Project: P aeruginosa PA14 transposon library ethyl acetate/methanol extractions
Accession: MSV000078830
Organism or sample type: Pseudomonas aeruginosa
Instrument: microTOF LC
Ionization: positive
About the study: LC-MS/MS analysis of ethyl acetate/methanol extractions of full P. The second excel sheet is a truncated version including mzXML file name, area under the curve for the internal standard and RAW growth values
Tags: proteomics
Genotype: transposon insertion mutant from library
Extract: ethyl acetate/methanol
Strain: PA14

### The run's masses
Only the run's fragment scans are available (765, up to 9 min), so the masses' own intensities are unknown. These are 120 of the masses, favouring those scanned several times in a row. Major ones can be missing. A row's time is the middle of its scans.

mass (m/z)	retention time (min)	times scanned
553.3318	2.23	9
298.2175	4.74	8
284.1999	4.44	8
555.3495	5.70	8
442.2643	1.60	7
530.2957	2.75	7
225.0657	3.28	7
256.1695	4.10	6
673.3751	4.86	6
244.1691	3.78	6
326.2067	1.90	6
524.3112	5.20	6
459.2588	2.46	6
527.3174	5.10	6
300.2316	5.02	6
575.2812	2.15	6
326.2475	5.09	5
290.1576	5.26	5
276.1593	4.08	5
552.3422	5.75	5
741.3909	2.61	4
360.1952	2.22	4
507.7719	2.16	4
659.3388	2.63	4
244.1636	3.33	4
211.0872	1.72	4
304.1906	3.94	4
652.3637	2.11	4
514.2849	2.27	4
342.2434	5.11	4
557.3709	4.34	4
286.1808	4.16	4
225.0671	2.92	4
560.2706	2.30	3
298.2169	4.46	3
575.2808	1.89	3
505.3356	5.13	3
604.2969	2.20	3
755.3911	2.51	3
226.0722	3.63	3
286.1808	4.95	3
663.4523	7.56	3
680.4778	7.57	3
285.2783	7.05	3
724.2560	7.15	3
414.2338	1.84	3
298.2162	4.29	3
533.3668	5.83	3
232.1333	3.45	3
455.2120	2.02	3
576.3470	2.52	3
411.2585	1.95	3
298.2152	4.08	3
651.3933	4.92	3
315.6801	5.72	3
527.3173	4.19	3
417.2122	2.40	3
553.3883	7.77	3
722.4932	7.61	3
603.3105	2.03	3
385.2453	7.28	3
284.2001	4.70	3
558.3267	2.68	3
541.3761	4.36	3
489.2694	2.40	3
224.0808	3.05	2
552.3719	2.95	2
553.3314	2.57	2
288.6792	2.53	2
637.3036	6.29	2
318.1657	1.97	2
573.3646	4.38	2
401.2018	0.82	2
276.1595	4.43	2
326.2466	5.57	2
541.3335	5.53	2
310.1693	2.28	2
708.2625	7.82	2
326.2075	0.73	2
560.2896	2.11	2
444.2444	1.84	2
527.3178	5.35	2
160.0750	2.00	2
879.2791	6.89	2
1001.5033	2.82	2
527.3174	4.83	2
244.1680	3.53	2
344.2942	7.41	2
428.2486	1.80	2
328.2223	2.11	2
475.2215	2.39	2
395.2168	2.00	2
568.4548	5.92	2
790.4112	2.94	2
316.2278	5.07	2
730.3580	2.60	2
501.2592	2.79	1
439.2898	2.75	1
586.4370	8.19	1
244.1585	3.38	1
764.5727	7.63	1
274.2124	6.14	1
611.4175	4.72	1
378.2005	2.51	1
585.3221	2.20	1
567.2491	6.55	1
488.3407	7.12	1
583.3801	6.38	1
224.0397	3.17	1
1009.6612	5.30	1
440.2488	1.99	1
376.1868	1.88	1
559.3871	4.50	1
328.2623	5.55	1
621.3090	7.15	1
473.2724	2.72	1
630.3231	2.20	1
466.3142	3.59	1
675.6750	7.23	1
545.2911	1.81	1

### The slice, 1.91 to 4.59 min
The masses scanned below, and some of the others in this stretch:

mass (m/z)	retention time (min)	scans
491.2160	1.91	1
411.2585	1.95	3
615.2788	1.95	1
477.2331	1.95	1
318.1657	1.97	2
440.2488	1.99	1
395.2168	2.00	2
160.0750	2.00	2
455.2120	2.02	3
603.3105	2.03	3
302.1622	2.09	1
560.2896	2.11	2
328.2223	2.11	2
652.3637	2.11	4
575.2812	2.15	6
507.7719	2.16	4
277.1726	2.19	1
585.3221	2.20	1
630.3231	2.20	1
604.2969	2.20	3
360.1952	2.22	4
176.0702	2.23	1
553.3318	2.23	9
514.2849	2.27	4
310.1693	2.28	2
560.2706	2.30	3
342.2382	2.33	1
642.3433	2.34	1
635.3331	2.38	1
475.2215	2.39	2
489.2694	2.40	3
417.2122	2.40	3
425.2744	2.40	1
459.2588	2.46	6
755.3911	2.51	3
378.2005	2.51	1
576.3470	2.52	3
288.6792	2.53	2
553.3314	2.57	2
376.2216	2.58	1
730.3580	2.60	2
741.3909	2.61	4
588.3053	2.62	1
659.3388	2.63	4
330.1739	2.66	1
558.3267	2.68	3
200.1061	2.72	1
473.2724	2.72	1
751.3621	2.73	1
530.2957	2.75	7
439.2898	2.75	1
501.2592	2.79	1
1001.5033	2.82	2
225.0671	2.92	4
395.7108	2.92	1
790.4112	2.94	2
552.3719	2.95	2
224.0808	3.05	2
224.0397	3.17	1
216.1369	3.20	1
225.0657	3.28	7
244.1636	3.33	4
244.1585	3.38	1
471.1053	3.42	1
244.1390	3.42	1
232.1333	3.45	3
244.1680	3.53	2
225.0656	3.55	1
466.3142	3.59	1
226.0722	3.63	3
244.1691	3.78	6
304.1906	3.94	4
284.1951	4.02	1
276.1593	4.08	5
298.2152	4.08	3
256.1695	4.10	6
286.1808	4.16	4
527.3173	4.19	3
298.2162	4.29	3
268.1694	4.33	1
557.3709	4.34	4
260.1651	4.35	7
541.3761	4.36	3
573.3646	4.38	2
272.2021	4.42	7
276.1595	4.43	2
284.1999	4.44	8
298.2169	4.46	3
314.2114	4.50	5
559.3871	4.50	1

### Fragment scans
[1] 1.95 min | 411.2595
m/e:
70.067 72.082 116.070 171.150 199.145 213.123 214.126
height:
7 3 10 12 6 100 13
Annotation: Likely CC(C)C(N)C(=O)NC(C(=O)N1CCCC1C(=O)N1CCCC1C(=O)O)C(C)C or a close isomer (C20H34N4O5, [M+H]+). Estimated probability 0.75. Class: Polypeptides.
Fragment ions: 213.123: C10H17N2O3+ loss of C10H18N2O2; 199.145: C10H19N2O2+; 171.150: C9H19N2O+; 116.070: C5H10NO2+; 70.067: C4H8N+

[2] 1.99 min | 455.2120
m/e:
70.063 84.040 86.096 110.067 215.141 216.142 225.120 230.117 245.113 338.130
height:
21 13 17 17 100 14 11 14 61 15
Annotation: Ion C20H31N4O8+, likely [M+H]+ of C20H30N4O8; structure open. Estimated probability 0.92. Class: Polypeptides. This scan alone may not settle the call.
Fragment ions: 245.113: C10H17N2O5+; 230.117: C14H16NO2+; 225.120: C6H17N4O5+; 86.096: C5H12N+
Structure candidates for C20H30N4O8 [M+H]+, most likely first: CC(C)C(NC(=O)C1CCCN1C(=O)C(CCC(=O)O)NC(=O)C1CCC(=O)N1)C(=O)O (in silico), p=20%; other, p=80%

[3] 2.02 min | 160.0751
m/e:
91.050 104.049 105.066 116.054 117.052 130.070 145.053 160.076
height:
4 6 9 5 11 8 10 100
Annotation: Tentative composition C10H10NO+.

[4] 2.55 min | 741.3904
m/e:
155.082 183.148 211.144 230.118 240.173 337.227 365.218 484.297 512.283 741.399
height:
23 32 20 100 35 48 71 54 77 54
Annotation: Tentatively CCC(C)C(NC(=O)C1CCCN1C(=O)CNC(=O)C1CCCN1C(=O)C(N)Cc1ccccc1)C(=O)N1CCCC1C(=O)NC(CC(N)=O)C(=O)O or a related isomer (C36H52N8O9, [M+H]+). Estimated probability 0.65. Class: Polypeptides.
Fragment ions: 741.399: C36H53N8O9+ precursor; 230.118: C14H16NO2+; 211.144: C11H19N2O2+; 155.082: C7H11N2O2+

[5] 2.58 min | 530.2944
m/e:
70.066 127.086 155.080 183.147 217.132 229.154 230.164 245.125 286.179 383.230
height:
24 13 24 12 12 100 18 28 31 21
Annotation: Tentative composition C27H40N5O6+. This scan alone may not settle the call. Estimated probability 0.62.
Fragment ions: 245.125: C9H17N4O4+; 229.154: C11H21N2O3+; 217.132: C13H17N2O+; 127.086: C6H11N2O+; 70.066: C4H8N+
Structure candidates for C27H39N5O6 [M+H]+, most likely first: CCC(C)C(NC(=O)C1CCCN1C(=O)CNC(=O)C1CCCN1C(=O)C(N)Cc1ccccc1)C(=O)O, p=20%; CC(C)CC(NC(=O)C1CCCN1C(=O)CNC(=O)C1CCCN1C(=O)C(N)Cc1ccccc1)C(=O)O (in silico), p=4%; other, p=76%

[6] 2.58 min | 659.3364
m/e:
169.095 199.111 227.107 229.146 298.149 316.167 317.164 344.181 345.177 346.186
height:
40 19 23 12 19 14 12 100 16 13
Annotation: Ion C32H47N6O9+, likely [M+H]+ of C32H46N6O9; structure open. Estimated probability 0.92. Class: Carboxylic acids and derivatives. This scan alone may not settle the call.
Fragment ions: 229.146: C13H17N4+; 227.107: C15H15O2+; 199.111: C14H15O+
Structure candidates for C32H46N6O9 [M+H]+, most likely first: CC(N)C(=O)N1CCCC1C(=O)NC(Cc1ccccc1)C(=O)N1CCCC1C(=O)NC(CCC(=O)O)C(=O)NC(C(=O)O)C(C)C (in silico), p=20%; other, p=80%

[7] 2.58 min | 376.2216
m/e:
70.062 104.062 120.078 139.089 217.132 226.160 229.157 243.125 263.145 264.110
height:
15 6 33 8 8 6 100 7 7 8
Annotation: Tentative composition C20H30N3O4+. Estimated probability 0.58.
Fragment ions: 263.145: C19H19O+; 226.160: C16H20N+ loss of C4H10N2O4; 217.132: C13H17N2O+ loss of C7H13NO3; 120.078: C3H10N3O2+
Structure candidates for C20H29N3O4 [M+H]+, most likely first: Phe-Pro-Ile, CCC(C)C(NC(=O)C1CCCN1C(=O)C(N)Cc1ccccc1)C(=O)O, p=38%; other, p=62%

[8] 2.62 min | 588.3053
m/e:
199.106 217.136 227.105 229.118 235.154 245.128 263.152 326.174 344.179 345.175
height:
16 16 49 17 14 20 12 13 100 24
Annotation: Ion C29H42N5O8+, likely [M+H]+ of C29H41N5O8; structure open. This scan alone may not settle the call. Estimated probability 0.88.
Fragment ions: 345.175: C14H25N4O6+; 245.128: C14H17N2O2+; 229.118: C10H17N2O4+

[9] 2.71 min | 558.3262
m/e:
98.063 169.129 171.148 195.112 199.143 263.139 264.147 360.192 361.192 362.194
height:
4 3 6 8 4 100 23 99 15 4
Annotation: Likely CC(C)C(N)C(=O)NC(C(=O)N1CCCC1C(=O)N1CCCC1C(=O)NC(Cc1ccccc1)C(=O)O)C(C)C or a close isomer (C29H43N5O6, [M+H]+). Estimated probability 0.77.
Fragment ions: 263.139: C14H19N2O3+; 195.112: C10H15N2O2+; 171.148: C9H19N2O+

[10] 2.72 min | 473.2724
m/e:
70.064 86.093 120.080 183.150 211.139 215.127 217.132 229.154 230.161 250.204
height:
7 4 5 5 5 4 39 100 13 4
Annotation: Ion C25H37N4O5+, likely [M+H]+ of C25H36N4O5; structure open. This scan alone may not settle the call. Estimated probability 0.78.
Fragment ions: 229.154: C11H21N2O3+; 211.139: C6H19N4O4+; 183.150: C10H19N2O+; 120.080: C8H10N+; 70.064: C4H8N+
Structure candidates for C25H36N4O5 [M+H]+, most likely first: CCC(C)C(NC(=O)C1CCCN1C(=O)C(Cc1ccccc1)NC(=O)C1CCCN1)C(=O)O (in silico), p=14%; other, p=86%

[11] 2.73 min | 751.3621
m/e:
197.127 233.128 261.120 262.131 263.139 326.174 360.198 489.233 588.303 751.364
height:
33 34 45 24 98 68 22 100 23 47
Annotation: Likely CC(C)C(NC(=O)C1CCCN1C(=O)C(N)Cc1ccc(O)cc1)C(=O)NC(CCC(=O)O)C(=O)N1CCCC1C(=O)NC(Cc1ccccc1)C(=O)O or a close isomer (C38H50N6O10, [M+H]+). Estimated probability 0.75. Class: Carboxylic acids and derivatives.
Fragment ions: 751.364: C38H51N6O10+ precursor; 263.139: C14H19N2O3+; 261.120: C9H17N4O5+; 233.128: C13H17N2O2+

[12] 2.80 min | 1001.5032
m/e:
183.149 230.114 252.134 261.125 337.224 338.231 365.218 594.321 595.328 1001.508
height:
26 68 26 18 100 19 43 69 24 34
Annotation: Ion C50H69N10O12+, likely [M+H]+ of C50H68N10O12; structure open. This scan alone may not settle the call. Estimated probability 0.84.
Fragment ions: 1001.508: C50H69N10O12+ precursor; 183.149: C10H19N2O+

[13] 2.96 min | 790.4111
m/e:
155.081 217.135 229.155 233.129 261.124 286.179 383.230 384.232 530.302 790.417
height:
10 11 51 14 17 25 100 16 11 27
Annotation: Likely CCC(C)C(NC(=O)C1CCCN1C(=O)CNC(=O)C1CCCN1C(=O)C(Cc1ccccc1)NC(=O)C1CCCN1C(=O)C(N)Cc1ccc(O)cc1)C(=O)O or a close isomer (C41H55N7O9, [M+H]+). Estimated probability 0.70.
Fragment ions: 790.417: C41H56N7O9+ precursor; 233.129: C13H17N2O2+; 229.155: C11H21N2O3+; 217.135: C13H17N2O+; 155.081: C7H11N2O2+

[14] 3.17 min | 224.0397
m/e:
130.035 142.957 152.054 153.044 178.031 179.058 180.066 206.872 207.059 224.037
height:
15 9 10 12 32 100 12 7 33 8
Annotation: [M+H]+ of C10H9NO3S, probably Dihydroaeruginoic acid, O=C(O)C1CSC(c2ccccc2O)=N1. Estimated probability 0.75.
Fragment ions: 224.037: C10H10NO3S+ precursor; 180.066: C9H10NO3+ loss of CS; 178.031: C9H8NOS+ loss of CH2O2; 152.054: C8H10NS+ loss of C2O3
Structure candidates for C10H9NO3S [M+H]+, most likely first: Dihydroaeruginoic acid, O=C(O)C1CSC(c2ccccc2O)=N1, p=75%; other, p=25%

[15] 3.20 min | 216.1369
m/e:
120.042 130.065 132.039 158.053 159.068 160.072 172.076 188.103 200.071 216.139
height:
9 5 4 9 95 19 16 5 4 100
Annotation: Tentatively Pseudane V, CCCCCc1cc(=O)c2ccccc2[nH]1 (C14H17NO, [M+H]+). Estimated probability 0.54. Class: Quinolines and derivatives.
Fragment ions: 216.139: C14H18NO+ precursor; 172.076: C11H10NO+ loss of C3H8; 130.065: C9H8N+ loss of C5H10O
Structure candidates for C14H17NO [M+H]+, most likely first: Pseudane V, CCCCCc1cc(=O)c2ccccc2[nH]1, p=54%; 2-isopentylquinoline-4-one, CC(C)CCc1cc(=O)c2ccccc2[nH]1, p=10%; other, p=36%

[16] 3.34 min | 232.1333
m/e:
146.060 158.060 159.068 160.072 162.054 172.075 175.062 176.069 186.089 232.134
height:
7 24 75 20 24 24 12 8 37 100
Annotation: Tentatively 1-hydroxy-2-pentylquinolin-4-one, CCCCCc1cc(=O)c2ccccc2n1O (C14H17NO2, [M+H]+). Estimated probability 0.58. Class: Quinolines and derivatives.
Fragment ions: 232.134: C14H18NO2+ precursor; 176.069: C10H10NO2+ loss of C4H8; 172.075: C11H10NO+ loss of C3H8O; 162.054: C9H8NO2+ loss of C5H10; 158.060: C10H8NO+ loss of C4H10O; 146.060: C9H8NO+ loss of C5H10O
Structure candidates for C14H17NO2 [M+H]+, most likely first: 1-hydroxy-2-pentylquinolin-4-one, CCCCCc1cc(=O)c2ccccc2n1O, p=58%; other, p=42%

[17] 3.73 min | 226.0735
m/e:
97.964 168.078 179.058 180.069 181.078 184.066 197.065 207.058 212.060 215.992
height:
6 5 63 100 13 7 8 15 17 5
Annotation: Probably not a sample metabolite as such: calcium adduct ion, CaC6H18O6+. This scan alone may not settle the call. Estimated probability 0.78.

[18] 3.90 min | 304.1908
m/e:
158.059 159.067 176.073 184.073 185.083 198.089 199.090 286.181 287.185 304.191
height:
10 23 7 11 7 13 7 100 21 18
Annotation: Tentative composition C18H26NO3+. Estimated probability 0.61.
Fragment ions: 304.191: C18H26NO3+ precursor; 286.181: C18H24NO2+ loss of H2O; 176.073: C10H10NO2+ loss of C8H16O; 158.059: C10H8NO+ loss of C8H18O2

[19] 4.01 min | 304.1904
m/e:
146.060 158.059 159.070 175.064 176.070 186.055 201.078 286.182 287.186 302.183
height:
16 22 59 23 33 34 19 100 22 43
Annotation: Tentative composition C18H26NO3+. This scan alone may not settle the call. Estimated probability 0.84.
Fragment ions: 286.182: C18H24NO2+ loss of H2O; 176.070: C10H10NO2+ loss of C8H16O; 158.059: C10H8NO+ loss of C8H18O2; 146.060: C9H8NO+ loss of C9H18O2

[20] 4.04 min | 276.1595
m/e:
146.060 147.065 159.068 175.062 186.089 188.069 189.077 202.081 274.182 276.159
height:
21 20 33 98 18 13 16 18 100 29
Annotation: Ion C16H22NO3+, likely [M+H]+ of C16H21NO3; structure open. Estimated probability 0.83. Class: Quinolines and derivatives. This scan alone may not settle the call.
Fragment ions: 276.159: C16H22NO3+ precursor; 188.069: C11H10NO2+ loss of C5H12O; 186.089: C12H12NO+ loss of C4H10O2; 146.060: C9H8NO+ loss of C7H14O2
Structure candidates, most likely first: 2-heptyl-1,3-dihydroxyquinolin-4-one, CCCCCCCc1c(O)c(=O)c2ccccc2n1O as [M+H]+, p=13%; 1-hydroxy-2-(7-hydroxyheptyl)quinolin-1-ium-4-ol, OCCCCCCCc1cc(O)c2ccccc2[n+]1O as [M+H]+, p=10%; 3-hydroxy-2-(7-hydroxyheptyl)-1H-quinolin-4-one, OCCCCCCCc1nc2ccccc2c(O)c1O as [M+H]+ (in silico), p=9%; other, p=68%

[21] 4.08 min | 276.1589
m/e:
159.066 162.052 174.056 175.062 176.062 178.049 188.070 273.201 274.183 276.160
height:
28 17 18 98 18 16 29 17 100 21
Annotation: The ion is C16H22NO3+. Estimated probability 0.99. Class: Quinolines and derivatives.
Fragment ions: 276.160: C16H22NO3+ precursor; 188.070: C11H10NO2+ loss of C5H12O; 178.049: C9H8NO3+ loss of C7H14; 174.056: C10H8NO2+ loss of C6H14O

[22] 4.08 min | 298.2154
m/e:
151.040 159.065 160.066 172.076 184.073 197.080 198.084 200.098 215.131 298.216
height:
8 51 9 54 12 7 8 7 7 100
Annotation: Ion C20H28NO+, likely [M+H]+ of C20H27NO; structure open.

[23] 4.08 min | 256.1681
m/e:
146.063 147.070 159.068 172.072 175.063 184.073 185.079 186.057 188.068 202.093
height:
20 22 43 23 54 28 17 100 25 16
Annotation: Tentative composition C17H22NO+. This scan alone may not settle the call. Some main peaks are unassigned, so the spectrum may be mixed.

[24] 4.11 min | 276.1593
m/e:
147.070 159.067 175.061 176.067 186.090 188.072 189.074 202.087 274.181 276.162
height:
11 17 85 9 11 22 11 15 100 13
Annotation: Ion C16H22NO3+, likely [M+H]+ of C16H21NO3; structure open. Estimated probability 0.87. Class: Quinolines and derivatives.
Fragment ions: 276.162: C16H22NO3+ precursor; 202.087: C12H12NO2+ loss of C4H10O; 188.072: C11H10NO2+ loss of C5H12O; 186.090: C12H12NO+ loss of C4H10O2
Structure candidates, most likely first: 2-heptyl-1,3-dihydroxyquinolin-4-one, CCCCCCCc1c(O)c(=O)c2ccccc2n1O as [M+H]+, p=14%; 1-hydroxy-2-(7-hydroxyheptyl)quinolin-1-ium-4-ol, OCCCCCCCc1cc(O)c2ccccc2[n+]1O as [M+H]+, p=11%; 3-hydroxy-2-(7-hydroxyheptyl)-1H-quinolin-4-one, OCCCCCCCc1nc2ccccc2c(O)c1O as [M+H]+ (in silico), p=11%; other, p=64%

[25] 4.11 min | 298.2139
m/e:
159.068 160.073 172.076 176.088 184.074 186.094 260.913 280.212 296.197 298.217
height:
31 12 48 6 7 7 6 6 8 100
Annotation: Ion C20H28NO+, likely [M+H]+ of C20H27NO; structure open. Estimated probability 0.77.
Fragment ions: 298.217: C20H28NO+ precursor; 172.076: C11H10NO+ loss of C9H18
Structure candidates for C20H27NO [M+H]+, most likely first: 2-[(Z)-undec-4-enyl]-1H-quinolin-4-one, CCCCCCC=CCCCc1cc(=O)c2ccccc2[nH]1, p=16%; 2-undec-3-enyl-1H-quinolin-4-one, CCCCCCCC=CCCc1cc(=O)c2ccccc2[nH]1, p=6%; other, p=78%

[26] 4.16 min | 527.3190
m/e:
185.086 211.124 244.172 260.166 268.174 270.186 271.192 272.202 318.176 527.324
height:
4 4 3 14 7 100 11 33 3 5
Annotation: Tentative composition C26H48NaO9+. Some main peaks are unassigned, so the spectrum may be mixed.

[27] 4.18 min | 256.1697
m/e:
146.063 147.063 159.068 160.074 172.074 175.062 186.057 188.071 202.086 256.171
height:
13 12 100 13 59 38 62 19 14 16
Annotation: The ion is C17H22NO+. May be an in-source fragment.

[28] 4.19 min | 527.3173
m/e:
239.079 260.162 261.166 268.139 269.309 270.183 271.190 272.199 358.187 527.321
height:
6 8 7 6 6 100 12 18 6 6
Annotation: Tentatively Rha-C10-C10, CCCCCCCC(CC(=O)O)OC(=O)CC(CCCCCCC)OC1OC(C)C(O)C(O)C1O or a related isomer (C26H48O9, [M+Na]+). Estimated probability 0.56.
Fragment ions: 527.321: C26H48NaO9+ precursor; 261.166: C20H21+; 239.079: C8H15O8+

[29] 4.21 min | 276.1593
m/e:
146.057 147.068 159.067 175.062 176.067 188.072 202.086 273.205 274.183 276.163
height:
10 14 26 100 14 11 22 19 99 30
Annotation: Ion C16H22NO3+, likely [M+H]+ of C16H21NO3; structure open. Estimated probability 0.88. Class: Quinolines and derivatives.
Fragment ions: 202.086: C12H12NO2+ loss of C4H10O; 188.072: C11H10NO2+ loss of C5H12O
Structure candidates, most likely first: 2-heptyl-1,3-dihydroxyquinolin-4-one, CCCCCCCc1c(O)c(=O)c2ccccc2n1O as [M+H]+, p=14%; 1-hydroxy-2-(7-hydroxyheptyl)quinolin-1-ium-4-ol, OCCCCCCCc1cc(O)c2ccccc2[n+]1O as [M+H]+, p=11%; 3-hydroxy-2-(7-hydroxyheptyl)-1H-quinolin-4-one, OCCCCCCCc1nc2ccccc2c(O)c1O as [M+H]+ (in silico), p=11%; other, p=64%

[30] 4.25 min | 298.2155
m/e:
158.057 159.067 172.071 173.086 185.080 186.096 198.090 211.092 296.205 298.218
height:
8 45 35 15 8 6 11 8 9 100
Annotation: Tentative composition C20H28NO+. This scan alone may not settle the call.

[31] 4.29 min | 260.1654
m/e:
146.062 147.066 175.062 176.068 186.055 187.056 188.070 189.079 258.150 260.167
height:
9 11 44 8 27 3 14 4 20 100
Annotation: Ion C16H22NO2+, likely [M+H]+ of C16H21NO2; structure open.

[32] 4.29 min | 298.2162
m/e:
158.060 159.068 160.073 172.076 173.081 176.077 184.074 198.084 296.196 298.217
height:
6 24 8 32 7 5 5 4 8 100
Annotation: Tentative composition C20H28NO+. This scan alone may not settle the call. Estimated probability 0.79.
Fragment ions: 298.217: C20H28NO+ precursor; 172.076: C11H10NO+ loss of C9H18; 158.060: C10H8NO+ loss of C10H20

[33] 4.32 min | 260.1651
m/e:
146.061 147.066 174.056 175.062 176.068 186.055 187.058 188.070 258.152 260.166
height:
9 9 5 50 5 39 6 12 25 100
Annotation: Ion C16H22NO2+, likely [M+H]+ of C16H21NO2; structure open. Estimated probability 0.76.
Fragment ions: 260.166: C16H22NO2+ precursor; 188.070: C11H10NO2+ loss of C5H12; 174.056: C10H8NO2+ loss of C6H14; 146.061: C9H8NO+ loss of C7H14O
Structure candidates for C16H21NO2 [M+H]+, most likely first: 2-heptyl-3-hydroxy-4(1H)-Quinolone, CCCCCCCc1nc2ccccc2c(O)c1O, p=37%; other, p=63%

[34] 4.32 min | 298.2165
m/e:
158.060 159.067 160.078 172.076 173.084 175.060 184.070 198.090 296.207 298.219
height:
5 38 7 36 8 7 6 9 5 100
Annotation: Tentatively CCCCCCCCC=CCc1cc(=O)c2ccccc2[nH]1 or a related isomer (C20H27NO, [M+H]+). Estimated probability 0.64. Class: Quinolines and derivatives.
Fragment ions: 298.219: C20H28NO+ precursor; 198.090: C13H12NO+ loss of C7H16; 172.076: C11H10NO+ loss of C9H18; 158.060: C10H8NO+ loss of C10H20
Structure candidates for C20H27NO [M+H]+, most likely first: CCCCCCCCC=CCc1cc(=O)c2ccccc2[nH]1, p=50%; 2-[(E)-dec-1-enyl]-1-methylquinolin-4-one, CCCCCCCCC=Cc1cc(=O)c2ccccc2n1C, p=6%; 2-octyl-1-prop-1-enylquinolin-4-one, CC=Cn1c(CCCCCCCC)cc(=O)c2ccccc21, p=4%; other, p=40%

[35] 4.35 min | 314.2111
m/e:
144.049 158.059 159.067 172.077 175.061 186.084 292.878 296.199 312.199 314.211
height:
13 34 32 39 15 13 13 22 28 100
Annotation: Ion C20H28NO2+, likely [M+H]+ of C20H27NO2; structure open.

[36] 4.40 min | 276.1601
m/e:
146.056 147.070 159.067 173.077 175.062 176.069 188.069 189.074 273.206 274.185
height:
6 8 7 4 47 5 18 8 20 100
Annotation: Ion C16H22NO3+, likely [M+H]+ of C16H21NO3; structure open. Some main peaks are unassigned, so the spectrum may be mixed.

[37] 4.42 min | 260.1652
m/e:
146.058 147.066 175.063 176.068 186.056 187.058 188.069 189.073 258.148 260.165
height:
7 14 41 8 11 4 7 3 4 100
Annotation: Ion C16H22NO2+, likely [M+H]+ of C16H21NO2; structure open. Estimated probability 0.76.
Fragment ions: 260.165: C16H22NO2+ precursor; 188.069: C11H10NO2+ loss of C5H12; 146.058: C9H8NO+ loss of C7H14O
Structure candidates for C16H21NO2 [M+H]+, most likely first: 2-heptyl-3-hydroxy-4(1H)-Quinolone, CCCCCCCc1nc2ccccc2c(O)c1O, p=38%; other, p=62%

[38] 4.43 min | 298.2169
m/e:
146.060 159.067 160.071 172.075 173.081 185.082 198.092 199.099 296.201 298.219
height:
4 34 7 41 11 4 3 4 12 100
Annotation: Tentatively CCCCCCCCC=CCc1cc(=O)c2ccccc2[nH]1 or a related isomer (C20H27NO, [M+H]+). Estimated probability 0.51. Class: Quinolines and derivatives.
Fragment ions: 298.219: C20H28NO+ precursor; 198.092: C13H12NO+ loss of C7H16; 172.075: C11H10NO+ loss of C9H18; 146.060: C9H8NO+ loss of C11H20

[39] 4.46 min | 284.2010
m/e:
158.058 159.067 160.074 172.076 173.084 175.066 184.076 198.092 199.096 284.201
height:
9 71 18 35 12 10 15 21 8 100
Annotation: Ion C19H26NO+, likely [M+H]+ of C19H25NO; structure open. Estimated probability 0.85. Class: Quinolines and derivatives.
Fragment ions: 284.201: C19H26NO+ precursor; 198.092: C13H12NO+ loss of C6H14; 184.076: C12H10NO+ loss of C7H16; 172.076: C11H10NO+ loss of C8H16; 160.074: C10H10NO+ loss of C9H16; 158.058: C10H8NO+ loss of C9H18
Structure candidates for C19H25NO [M+H]+, most likely first: CCCCCCCCC=Cc1cc(=O)c2ccccc2[nH]1 (in silico), p=13%; 3-methyl-2-[(E)-non-1-enyl]-1H-quinolin-4-one, CCCCCCCC=Cc1[nH]c2ccccc2c(=O)c1C, p=3%; other, p=84%

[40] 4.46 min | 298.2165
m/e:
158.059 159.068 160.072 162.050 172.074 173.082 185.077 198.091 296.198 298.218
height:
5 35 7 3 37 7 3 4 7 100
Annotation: Tentatively CCCCCCCCC=CCc1cc(=O)c2ccccc2[nH]1 or a related isomer (C20H27NO, [M+H]+). Estimated probability 0.51.
Fragment ions: 298.218: C20H28NO+ precursor; 198.091: C13H12NO+ loss of C7H16; 172.074: C11H10NO+ loss of C9H18; 158.059: C10H8NO+ loss of C10H20

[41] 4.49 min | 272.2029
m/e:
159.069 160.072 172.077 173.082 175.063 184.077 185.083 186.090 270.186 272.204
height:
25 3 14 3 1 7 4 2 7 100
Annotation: Tentatively 2-Nonylquinolin-4(1h)-One, CCCCCCCCCc1cc(=O)c2ccccc2[nH]1 (C18H25NO, [M+H]+). Estimated probability 0.65. Class: Quinolines and derivatives.
Fragment ions: 272.204: C18H26NO+ precursor; 186.090: C12H12NO+ loss of C6H14; 172.077: C11H10NO+ loss of C7H16
Structure candidates for C18H25NO [M+H]+, most likely first: 2-Nonylquinolin-4(1h)-One, CCCCCCCCCc1cc(=O)c2ccccc2[nH]1, p=65%; 3-methyl-2-octyl-1H-quinolin-4-one, CCCCCCCCc1[nH]c2ccccc2c(=O)c1C, p=4%; other, p=31%

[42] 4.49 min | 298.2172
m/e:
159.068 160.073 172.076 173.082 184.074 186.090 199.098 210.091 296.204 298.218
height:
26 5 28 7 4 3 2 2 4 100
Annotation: Tentatively CCCCCCCCC=CCc1cc(=O)c2ccccc2[nH]1 or a related isomer (C20H27NO, [M+H]+). Estimated probability 0.52. Class: Quinolines and derivatives.
Fragment ions: 298.218: C20H28NO+ precursor; 186.090: C12H12NO+ loss of C8H16; 172.076: C11H10NO+ loss of C9H18

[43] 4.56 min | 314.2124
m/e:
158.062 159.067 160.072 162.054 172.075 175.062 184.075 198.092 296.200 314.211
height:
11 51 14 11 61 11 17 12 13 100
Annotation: Ion C20H28NO2+, likely [M+H]+ of C20H27NO2; structure open. Estimated probability 0.76.
Fragment ions: 314.211: C20H28NO2+ precursor; 296.200: C20H26NO+ loss of H2O; 198.092: C13H12NO+ loss of C7H16O; 184.075: C12H10NO+ loss of C8H18O; 172.075: C11H10NO+ loss of C9H18O; 162.054: C9H8NO2+ loss of C11H20; 158.062: C10H8NO+ loss of C10H20O

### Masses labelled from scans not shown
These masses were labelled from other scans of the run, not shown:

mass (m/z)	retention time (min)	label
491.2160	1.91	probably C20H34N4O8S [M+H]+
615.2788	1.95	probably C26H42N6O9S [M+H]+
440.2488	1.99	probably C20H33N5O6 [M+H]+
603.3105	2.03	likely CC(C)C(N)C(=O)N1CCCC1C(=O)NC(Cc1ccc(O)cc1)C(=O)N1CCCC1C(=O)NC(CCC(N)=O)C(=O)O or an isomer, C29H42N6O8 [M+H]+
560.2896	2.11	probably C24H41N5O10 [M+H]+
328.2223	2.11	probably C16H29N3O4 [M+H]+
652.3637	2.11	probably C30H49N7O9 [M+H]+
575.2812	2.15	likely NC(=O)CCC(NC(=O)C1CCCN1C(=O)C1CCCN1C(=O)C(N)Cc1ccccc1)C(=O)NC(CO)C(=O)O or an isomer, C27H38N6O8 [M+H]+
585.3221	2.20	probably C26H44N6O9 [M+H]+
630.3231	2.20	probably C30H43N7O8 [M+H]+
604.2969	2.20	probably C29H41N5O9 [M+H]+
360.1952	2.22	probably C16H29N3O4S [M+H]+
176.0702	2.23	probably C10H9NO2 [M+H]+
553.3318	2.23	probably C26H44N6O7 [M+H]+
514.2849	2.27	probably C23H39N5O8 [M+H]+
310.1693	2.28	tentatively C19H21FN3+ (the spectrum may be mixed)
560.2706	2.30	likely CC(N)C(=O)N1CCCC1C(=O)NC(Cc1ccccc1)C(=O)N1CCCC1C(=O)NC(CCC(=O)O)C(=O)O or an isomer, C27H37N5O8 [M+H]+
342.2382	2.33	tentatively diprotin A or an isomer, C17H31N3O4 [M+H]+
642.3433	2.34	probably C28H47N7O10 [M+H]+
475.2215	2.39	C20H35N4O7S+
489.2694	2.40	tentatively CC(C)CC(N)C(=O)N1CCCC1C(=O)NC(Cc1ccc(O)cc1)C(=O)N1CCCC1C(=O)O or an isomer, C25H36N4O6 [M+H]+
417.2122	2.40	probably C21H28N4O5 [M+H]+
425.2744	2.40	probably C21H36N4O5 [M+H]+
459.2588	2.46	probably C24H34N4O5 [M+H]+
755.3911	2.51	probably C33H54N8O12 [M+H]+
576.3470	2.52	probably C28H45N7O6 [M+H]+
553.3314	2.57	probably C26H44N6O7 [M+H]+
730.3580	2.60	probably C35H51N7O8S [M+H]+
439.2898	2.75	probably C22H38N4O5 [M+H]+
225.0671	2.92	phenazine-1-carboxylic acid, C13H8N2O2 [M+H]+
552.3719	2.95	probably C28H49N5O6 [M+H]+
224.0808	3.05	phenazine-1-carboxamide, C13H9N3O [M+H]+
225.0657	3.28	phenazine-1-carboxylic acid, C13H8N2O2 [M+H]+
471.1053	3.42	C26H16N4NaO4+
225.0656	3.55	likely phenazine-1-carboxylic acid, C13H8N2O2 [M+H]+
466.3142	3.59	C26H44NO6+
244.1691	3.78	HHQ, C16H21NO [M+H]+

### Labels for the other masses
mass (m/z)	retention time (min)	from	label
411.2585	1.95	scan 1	likely CC(C)C(N)C(=O)NC(C(=O)N1CCCC1C(=O)N1CCCC1C(=O)O)C(C)C or an isomer, C20H34N4O5 [M+H]+
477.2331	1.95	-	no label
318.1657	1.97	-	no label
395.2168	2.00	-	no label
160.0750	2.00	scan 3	tentatively C10H10NO+
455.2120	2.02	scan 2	probably C20H30N4O8 [M+H]+
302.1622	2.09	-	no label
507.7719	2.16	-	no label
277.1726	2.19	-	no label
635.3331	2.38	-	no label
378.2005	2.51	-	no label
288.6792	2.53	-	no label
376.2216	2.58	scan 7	tentatively C20H30N3O4+
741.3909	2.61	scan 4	tentatively CCC(C)C(NC(=O)C1CCCN1C(=O)CNC(=O)C1CCCN1C(=O)C(N)Cc1ccccc1)C(=O)N1CCCC1C(=O)NC(CC(N)=O)C(=O)O or an isomer, C36H52N8O9 [M+H]+
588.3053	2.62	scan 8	probably C29H41N5O8 [M+H]+
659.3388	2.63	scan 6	probably C32H46N6O9 [M+H]+
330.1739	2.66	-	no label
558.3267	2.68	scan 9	likely CC(C)C(N)C(=O)NC(C(=O)N1CCCC1C(=O)N1CCCC1C(=O)NC(Cc1ccccc1)C(=O)O)C(C)C or an isomer, C29H43N5O6 [M+H]+
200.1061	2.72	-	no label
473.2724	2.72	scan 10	probably C25H36N4O5 [M+H]+
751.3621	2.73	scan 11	likely CC(C)C(NC(=O)C1CCCN1C(=O)C(N)Cc1ccc(O)cc1)C(=O)NC(CCC(=O)O)C(=O)N1CCCC1C(=O)NC(Cc1ccccc1)C(=O)O or an isomer, C38H50N6O10 [M+H]+
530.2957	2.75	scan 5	tentatively C27H40N5O6+
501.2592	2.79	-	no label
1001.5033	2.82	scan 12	probably C50H68N10O12 [M+H]+
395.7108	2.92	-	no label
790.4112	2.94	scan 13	likely CCC(C)C(NC(=O)C1CCCN1C(=O)CNC(=O)C1CCCN1C(=O)C(Cc1ccccc1)NC(=O)C1CCCN1C(=O)C(N)Cc1ccc(O)cc1)C(=O)O or an isomer, C41H55N7O9 [M+H]+
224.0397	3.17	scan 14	likely Dihydroaeruginoic acid, C10H9NO3S [M+H]+
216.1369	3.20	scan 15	tentatively Pseudane V, C14H17NO [M+H]+
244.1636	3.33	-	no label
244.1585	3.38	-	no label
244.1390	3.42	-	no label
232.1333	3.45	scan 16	tentatively 1-hydroxy-2-pentylquinolin-4-one, C14H17NO2 [M+H]+
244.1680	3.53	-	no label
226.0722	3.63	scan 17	probably a calcium adduct ion
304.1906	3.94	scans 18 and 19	tentatively C18H26NO3+
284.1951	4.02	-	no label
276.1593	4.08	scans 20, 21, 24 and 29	probably C16H21NO3 [M+H]+
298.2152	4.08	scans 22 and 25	probably C20H27NO [M+H]+
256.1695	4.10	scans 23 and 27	tentatively C17H22NO+ (the spectrum may be mixed)
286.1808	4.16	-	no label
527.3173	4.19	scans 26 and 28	tentatively Rha-C10-C10 or an isomer, C26H48O9 [M+Na]+
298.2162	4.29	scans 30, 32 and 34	tentatively CCCCCCCCC=CCc1cc(=O)c2ccccc2[nH]1 or an isomer, C20H27NO [M+H]+
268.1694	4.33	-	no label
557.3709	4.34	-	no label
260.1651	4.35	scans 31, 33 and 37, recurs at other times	probably C16H21NO2 [M+H]+ (perhaps background, or a peak's tail)
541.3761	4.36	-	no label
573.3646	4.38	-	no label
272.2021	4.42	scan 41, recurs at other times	tentatively 2-Nonylquinolin-4(1h)-One, C18H25NO [M+H]+ (perhaps background, or a peak's tail)
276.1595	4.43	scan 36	probably C16H21NO3 [M+H]+ (the spectrum may be mixed)
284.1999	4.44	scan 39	probably C19H25NO [M+H]+
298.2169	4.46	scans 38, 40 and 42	tentatively CCCCCCCCC=CCc1cc(=O)c2ccccc2[nH]1 or an isomer, C20H27NO [M+H]+
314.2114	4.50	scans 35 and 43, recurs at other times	probably C20H27NO2 [M+H]+ (perhaps background, or a peak's tail)
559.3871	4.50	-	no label